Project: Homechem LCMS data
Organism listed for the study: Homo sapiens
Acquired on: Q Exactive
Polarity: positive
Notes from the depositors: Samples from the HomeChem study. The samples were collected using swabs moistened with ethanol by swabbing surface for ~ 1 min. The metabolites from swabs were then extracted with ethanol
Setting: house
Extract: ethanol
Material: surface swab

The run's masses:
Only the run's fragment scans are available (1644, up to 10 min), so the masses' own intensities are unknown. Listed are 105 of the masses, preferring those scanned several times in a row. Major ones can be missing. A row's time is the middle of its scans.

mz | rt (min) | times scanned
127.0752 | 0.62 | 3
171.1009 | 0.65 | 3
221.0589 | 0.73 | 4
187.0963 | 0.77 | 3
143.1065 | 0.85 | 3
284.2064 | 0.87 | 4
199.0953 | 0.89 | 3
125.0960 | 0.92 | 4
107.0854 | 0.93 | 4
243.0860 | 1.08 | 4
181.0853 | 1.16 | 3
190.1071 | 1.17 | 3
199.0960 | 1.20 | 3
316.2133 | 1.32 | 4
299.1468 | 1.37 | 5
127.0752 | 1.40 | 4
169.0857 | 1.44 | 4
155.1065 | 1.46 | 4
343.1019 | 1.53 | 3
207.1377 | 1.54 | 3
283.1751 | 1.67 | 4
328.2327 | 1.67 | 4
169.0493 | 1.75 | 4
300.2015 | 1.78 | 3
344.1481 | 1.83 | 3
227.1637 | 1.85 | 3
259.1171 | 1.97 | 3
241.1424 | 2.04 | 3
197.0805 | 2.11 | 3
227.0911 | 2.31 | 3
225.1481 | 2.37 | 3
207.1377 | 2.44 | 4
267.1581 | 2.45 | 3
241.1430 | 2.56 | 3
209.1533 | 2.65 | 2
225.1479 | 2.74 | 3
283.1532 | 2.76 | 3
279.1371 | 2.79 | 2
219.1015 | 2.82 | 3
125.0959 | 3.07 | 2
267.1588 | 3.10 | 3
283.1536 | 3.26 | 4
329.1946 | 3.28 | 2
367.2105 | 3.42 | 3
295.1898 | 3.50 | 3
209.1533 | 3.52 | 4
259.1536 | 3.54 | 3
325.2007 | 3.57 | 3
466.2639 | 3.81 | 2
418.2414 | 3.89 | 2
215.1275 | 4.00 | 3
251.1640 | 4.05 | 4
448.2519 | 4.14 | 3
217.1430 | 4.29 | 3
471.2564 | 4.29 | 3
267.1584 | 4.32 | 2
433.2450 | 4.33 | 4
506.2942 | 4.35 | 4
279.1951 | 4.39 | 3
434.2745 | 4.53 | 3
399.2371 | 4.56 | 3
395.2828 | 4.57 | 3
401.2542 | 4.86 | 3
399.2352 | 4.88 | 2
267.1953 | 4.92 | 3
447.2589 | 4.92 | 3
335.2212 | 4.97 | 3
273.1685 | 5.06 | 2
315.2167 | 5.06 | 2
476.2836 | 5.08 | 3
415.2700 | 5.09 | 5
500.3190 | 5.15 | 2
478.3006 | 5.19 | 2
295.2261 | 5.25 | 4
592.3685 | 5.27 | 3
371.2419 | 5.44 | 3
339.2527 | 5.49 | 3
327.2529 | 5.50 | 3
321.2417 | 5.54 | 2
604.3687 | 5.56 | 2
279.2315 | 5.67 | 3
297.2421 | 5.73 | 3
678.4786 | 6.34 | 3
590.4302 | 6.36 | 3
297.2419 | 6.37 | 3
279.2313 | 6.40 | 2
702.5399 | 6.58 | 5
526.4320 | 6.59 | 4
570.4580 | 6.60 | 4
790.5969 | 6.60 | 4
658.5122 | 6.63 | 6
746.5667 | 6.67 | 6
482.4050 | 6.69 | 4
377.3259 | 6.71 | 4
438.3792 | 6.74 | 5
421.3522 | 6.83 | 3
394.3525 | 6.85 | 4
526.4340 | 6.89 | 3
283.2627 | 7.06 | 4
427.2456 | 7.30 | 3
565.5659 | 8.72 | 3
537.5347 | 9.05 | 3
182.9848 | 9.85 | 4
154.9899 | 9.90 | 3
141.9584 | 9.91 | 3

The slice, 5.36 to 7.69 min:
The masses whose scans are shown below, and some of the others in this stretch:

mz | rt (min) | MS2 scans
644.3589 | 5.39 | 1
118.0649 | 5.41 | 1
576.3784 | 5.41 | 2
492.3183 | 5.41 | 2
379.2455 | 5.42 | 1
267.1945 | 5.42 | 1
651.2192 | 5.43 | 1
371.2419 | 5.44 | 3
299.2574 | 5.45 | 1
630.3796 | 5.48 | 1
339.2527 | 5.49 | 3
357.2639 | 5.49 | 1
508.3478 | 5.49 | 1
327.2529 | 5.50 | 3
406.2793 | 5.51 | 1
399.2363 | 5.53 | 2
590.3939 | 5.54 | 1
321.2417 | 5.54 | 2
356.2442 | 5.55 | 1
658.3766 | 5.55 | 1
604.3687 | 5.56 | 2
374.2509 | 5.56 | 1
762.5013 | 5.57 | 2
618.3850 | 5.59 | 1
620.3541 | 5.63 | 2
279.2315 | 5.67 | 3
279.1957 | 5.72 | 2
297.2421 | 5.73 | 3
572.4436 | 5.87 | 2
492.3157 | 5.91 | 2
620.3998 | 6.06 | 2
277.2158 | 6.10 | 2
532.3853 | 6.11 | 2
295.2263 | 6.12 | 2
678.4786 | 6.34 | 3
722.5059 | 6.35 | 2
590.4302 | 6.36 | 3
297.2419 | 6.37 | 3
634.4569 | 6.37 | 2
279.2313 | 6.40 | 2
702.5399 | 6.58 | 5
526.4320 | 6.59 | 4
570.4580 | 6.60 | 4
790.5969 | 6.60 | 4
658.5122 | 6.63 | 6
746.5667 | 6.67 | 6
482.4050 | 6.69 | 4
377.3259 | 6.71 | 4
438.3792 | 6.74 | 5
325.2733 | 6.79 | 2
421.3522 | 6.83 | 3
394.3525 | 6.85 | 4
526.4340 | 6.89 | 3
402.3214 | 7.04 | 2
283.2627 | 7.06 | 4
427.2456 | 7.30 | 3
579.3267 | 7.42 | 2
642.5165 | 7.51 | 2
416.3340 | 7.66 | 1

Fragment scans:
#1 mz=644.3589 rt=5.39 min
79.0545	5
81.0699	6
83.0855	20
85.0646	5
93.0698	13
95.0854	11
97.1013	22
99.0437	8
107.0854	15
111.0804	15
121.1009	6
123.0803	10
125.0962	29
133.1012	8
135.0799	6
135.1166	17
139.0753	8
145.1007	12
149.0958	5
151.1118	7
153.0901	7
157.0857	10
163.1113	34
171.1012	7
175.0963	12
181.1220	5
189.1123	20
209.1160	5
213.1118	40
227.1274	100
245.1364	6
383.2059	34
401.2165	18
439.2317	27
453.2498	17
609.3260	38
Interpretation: Low-mass fragments fit 135.1166 C10H15+, 111.0804 C7H11O+, 107.0854 C8H11+, 97.1013 C7H13+, 83.0855 C6H11+.

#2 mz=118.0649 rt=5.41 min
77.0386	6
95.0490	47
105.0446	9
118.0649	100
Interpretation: Ion formula probably C8H8N+.

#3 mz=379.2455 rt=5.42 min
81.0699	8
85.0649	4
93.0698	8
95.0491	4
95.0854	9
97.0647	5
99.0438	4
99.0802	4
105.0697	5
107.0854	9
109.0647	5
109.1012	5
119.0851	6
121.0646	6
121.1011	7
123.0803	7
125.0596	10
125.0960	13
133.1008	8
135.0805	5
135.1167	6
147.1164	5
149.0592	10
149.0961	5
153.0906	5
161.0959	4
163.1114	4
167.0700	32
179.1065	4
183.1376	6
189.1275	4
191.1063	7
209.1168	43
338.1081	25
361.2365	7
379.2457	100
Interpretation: Ion formula probably C22H35O5+. This scan alone may not settle the call.

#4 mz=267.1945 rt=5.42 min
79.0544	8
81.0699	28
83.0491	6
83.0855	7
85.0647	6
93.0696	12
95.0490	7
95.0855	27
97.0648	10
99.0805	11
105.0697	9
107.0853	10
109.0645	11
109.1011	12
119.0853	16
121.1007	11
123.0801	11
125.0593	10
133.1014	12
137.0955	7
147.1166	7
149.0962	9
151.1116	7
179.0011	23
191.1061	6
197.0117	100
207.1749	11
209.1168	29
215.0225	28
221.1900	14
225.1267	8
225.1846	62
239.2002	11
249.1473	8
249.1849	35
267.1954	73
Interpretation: Losses from the precursor: H2O to 249.1849, CO to 239.2002, C2H2O to 225.1846, CH2O2 to 221.1900. Composition C16H27O3+; not identified further.

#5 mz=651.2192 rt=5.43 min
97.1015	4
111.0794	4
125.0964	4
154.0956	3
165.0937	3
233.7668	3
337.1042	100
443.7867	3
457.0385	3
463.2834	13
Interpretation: Ion formula probably C36H36NaO10+.

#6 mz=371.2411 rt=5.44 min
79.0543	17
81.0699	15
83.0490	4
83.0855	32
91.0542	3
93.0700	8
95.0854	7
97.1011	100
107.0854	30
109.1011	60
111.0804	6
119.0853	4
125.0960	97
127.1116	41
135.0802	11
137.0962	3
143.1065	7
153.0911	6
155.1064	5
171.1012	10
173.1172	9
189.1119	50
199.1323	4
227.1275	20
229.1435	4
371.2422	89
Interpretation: Ion C20H35O6+, likely [M+H]+ of C20H34O6; structure open.

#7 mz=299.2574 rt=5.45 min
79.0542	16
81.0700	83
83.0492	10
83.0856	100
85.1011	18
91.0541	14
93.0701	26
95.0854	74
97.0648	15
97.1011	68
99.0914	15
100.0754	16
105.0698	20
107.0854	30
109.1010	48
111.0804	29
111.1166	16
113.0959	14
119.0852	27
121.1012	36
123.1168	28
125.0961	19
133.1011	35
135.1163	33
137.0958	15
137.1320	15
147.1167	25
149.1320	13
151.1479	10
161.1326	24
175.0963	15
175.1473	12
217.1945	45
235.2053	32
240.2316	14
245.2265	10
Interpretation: Ion C18H35O3+, likely [M+H]+ of C18H34O3; structure open.
Structure candidates for C18H34O3 [M+H]+, most likely first:
- FA 18:1+1O, CCCCCCCCC1OC1CCCCCCCC(=O)O (30%)
- 10-Oxooctadecanoic acid, CCCCCCCCC(=O)CCCCCCCCC(=O)O (5%)
- 12-Oxooctadecanoic acid, CCCCCCC(=O)CCCCCCCCCCC(=O)O (4%)
- not listed (61%)

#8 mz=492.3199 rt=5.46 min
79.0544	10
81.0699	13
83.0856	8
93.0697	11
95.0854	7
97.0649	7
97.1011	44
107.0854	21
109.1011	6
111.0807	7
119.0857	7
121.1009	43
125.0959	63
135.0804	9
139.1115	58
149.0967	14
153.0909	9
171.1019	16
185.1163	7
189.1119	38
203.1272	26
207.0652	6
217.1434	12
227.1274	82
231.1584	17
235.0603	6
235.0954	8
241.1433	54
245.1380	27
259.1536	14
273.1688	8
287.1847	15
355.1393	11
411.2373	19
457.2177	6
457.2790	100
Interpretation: Low-mass fragments fit 171.1019 C9H15O3+, 149.0967 C10H13O+, 139.1115 C9H15O+, 107.0854 C8H11+, 97.1011 C7H13+.

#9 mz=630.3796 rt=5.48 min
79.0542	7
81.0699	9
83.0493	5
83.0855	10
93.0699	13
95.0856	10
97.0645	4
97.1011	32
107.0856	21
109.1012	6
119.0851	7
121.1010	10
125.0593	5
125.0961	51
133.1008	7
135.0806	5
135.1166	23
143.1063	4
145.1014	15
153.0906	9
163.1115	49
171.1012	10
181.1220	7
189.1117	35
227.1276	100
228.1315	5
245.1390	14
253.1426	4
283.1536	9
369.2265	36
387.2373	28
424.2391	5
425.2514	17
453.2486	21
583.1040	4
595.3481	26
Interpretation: Ion C32H56NO11+, likely [M+NH4]+ of C32H52O11; structure open.

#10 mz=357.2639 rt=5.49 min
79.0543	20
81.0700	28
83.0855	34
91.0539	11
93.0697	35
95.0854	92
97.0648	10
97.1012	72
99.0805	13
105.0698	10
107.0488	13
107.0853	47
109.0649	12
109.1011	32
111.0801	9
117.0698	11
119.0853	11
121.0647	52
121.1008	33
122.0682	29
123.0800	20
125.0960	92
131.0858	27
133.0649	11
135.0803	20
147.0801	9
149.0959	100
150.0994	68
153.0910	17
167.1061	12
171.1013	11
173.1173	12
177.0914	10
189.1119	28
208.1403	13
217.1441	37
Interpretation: Ion C20H37O5+, likely [M+H]+ of C20H36O5; structure open.

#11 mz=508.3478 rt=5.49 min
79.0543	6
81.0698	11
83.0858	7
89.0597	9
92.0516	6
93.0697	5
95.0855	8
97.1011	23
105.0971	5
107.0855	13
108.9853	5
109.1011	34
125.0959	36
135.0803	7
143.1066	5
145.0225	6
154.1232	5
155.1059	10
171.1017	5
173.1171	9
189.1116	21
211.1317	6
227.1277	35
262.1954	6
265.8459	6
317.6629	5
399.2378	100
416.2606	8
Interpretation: Ion formula probably C25H50NO9+.

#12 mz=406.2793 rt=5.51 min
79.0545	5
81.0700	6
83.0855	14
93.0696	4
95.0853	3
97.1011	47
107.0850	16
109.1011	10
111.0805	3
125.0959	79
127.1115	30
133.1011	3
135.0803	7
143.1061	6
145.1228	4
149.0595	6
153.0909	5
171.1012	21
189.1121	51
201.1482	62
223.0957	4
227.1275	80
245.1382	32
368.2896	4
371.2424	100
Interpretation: Losses from the precursor: H2O + NH3 to 371.2424. Ion formula probably C20H40NO7+.

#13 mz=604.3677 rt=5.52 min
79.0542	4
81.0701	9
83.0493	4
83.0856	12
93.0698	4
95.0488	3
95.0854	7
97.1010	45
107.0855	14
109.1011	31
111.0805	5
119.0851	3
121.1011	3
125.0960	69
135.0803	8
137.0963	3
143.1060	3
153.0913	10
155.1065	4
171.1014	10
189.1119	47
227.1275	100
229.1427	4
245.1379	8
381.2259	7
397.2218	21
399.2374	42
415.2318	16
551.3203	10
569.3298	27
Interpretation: Losses from the precursor: H2O + NH3 to 569.3298. Ion formula probably C30H54NO11+.

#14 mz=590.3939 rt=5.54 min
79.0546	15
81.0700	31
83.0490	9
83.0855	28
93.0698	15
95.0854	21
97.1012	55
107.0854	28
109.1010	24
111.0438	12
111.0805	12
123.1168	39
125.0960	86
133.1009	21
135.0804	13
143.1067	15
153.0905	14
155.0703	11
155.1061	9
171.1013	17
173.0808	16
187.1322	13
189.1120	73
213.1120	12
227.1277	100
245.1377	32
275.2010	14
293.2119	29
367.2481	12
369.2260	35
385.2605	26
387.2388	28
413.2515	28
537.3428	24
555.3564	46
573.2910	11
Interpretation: Losses from the precursor: H2O + NH3 to 555.3564. Low-mass fragments fit 123.1168 C9H15+, 107.0854 C8H11+, 97.1012 C7H13+, 83.0855 C6H11+, 81.0700 C6H9+.

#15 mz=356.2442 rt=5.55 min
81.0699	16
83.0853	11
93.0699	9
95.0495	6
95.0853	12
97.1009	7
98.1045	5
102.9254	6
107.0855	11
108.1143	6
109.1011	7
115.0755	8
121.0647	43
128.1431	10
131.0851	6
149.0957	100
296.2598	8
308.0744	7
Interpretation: Ion C19H34NO5+, likely [M+NH4]+ of C19H30O5; structure open.

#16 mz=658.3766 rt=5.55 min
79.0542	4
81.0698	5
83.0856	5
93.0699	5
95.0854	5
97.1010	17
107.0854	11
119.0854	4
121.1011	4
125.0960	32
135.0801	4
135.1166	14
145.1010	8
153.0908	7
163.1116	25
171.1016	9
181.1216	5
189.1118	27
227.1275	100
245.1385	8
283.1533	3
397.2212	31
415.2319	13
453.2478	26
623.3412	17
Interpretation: Losses from the precursor: H2O + NH3 to 623.3412. Ion formula probably C33H56NO12+. This scan alone may not settle the call.

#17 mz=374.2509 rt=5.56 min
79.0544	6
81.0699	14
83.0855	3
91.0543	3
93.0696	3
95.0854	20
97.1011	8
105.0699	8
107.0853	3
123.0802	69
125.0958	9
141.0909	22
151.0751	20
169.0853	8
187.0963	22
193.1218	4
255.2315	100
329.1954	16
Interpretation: Low-mass fragments fit 141.0909 C8H13O2+, 105.0699 C8H9+, 97.1011 C7H13+, 95.0854 C7H11+, 81.0699 C6H9+.

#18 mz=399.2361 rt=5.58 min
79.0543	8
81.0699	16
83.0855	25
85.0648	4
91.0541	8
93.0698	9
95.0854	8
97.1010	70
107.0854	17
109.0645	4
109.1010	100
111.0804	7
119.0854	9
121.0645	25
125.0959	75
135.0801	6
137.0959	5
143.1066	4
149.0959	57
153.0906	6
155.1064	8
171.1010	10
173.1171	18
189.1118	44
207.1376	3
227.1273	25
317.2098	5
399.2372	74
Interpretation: Ion formula probably C21H35O7+. Possibly formed in the source.

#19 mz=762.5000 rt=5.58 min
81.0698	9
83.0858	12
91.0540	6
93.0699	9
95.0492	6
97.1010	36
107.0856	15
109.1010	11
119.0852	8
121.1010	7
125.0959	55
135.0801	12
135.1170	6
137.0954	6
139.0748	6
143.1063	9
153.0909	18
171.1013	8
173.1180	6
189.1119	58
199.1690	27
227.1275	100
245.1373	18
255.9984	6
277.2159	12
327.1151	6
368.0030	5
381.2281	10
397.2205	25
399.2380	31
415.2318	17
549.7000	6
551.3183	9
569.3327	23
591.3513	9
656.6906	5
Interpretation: Ion C39H72NO13+, likely [M+NH4]+ of C39H68O13; structure open.

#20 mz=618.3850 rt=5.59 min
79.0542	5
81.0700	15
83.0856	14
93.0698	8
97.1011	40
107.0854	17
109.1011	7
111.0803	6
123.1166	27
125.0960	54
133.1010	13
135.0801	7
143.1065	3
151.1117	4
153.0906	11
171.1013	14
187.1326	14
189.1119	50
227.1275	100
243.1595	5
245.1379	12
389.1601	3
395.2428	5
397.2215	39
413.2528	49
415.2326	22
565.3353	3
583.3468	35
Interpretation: Losses from the precursor: H2O + NH3 to 583.3468. Ion formula probably C31H56NO11+.

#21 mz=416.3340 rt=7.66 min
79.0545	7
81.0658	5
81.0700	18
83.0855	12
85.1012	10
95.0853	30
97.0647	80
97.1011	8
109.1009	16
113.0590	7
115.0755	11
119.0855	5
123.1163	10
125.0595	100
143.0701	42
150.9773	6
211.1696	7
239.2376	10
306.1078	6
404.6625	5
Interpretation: Ion C23H46NO5+, likely [M+NH4]+ of C23H42O5; structure open. This scan alone may not settle the call.

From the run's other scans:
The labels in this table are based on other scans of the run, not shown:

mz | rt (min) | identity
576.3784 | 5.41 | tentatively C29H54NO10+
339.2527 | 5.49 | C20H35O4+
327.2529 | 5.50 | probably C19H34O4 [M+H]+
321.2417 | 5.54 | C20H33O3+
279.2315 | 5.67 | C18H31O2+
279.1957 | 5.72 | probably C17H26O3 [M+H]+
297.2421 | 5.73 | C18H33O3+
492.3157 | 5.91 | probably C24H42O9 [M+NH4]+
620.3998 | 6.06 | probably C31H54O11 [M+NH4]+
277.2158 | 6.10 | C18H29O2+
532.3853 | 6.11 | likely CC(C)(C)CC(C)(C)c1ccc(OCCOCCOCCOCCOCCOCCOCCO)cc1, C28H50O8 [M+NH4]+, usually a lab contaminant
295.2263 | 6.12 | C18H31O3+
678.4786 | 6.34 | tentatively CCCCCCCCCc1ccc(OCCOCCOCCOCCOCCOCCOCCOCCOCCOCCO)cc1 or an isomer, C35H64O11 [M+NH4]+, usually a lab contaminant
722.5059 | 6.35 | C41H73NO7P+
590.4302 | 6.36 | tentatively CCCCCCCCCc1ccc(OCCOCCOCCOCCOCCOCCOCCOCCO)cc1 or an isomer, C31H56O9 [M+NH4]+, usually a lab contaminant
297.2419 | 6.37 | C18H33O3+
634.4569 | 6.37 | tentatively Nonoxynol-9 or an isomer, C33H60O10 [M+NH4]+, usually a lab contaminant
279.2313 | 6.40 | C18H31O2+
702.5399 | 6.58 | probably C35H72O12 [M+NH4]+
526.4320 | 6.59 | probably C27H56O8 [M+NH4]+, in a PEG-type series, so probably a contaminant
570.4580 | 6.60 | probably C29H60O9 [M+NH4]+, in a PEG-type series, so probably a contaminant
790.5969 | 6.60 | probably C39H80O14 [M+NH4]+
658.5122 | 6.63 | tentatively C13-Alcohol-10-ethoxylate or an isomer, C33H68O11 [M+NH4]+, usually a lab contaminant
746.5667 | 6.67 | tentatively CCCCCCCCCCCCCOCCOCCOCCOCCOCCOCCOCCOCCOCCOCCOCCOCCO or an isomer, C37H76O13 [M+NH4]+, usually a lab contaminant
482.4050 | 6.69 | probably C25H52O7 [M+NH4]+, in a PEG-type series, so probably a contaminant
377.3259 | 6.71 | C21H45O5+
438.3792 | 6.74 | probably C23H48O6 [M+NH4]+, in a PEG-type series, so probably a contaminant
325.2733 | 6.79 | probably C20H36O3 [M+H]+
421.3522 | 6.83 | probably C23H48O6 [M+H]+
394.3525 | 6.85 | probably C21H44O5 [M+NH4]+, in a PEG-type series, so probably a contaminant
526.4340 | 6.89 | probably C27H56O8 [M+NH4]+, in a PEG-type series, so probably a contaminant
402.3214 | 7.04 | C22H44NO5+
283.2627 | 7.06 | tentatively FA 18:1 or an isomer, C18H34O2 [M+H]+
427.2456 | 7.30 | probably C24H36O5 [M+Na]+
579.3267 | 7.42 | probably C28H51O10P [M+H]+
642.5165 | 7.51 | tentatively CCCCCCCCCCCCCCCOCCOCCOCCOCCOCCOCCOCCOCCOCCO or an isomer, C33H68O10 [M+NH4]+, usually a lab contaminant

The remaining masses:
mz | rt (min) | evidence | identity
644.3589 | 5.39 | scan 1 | no label
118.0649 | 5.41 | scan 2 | tentatively C8H8N+
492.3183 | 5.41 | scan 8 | no label
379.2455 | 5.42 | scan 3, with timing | tentatively C22H35O5+, though it may just be [M+Na]+ of the molecule that gives 357.2639 (C20H36O5)
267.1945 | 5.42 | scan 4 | C16H27O3+
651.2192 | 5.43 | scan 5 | tentatively C36H36NaO10+
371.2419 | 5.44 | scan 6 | probably C20H34O6 [M+H]+
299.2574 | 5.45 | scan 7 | probably C18H34O3 [M+H]+
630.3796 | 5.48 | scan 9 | probably C32H52O11 [M+NH4]+
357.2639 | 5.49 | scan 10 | probably C20H36O5 [M+H]+
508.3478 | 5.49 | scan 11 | tentatively C25H50NO9+
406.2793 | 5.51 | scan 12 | tentatively C20H40NO7+
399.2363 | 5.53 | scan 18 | tentatively C21H35O7+
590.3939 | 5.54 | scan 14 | no label
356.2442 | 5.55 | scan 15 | probably C19H30O5 [M+NH4]+
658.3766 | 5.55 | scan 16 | tentatively C33H56NO12+
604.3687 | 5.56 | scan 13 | tentatively C30H54NO11+
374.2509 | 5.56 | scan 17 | no label
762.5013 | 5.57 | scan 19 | probably C39H68O13 [M+NH4]+
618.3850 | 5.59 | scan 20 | tentatively C31H56NO11+
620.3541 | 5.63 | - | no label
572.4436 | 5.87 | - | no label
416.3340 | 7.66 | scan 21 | probably C23H42O5 [M+NH4]+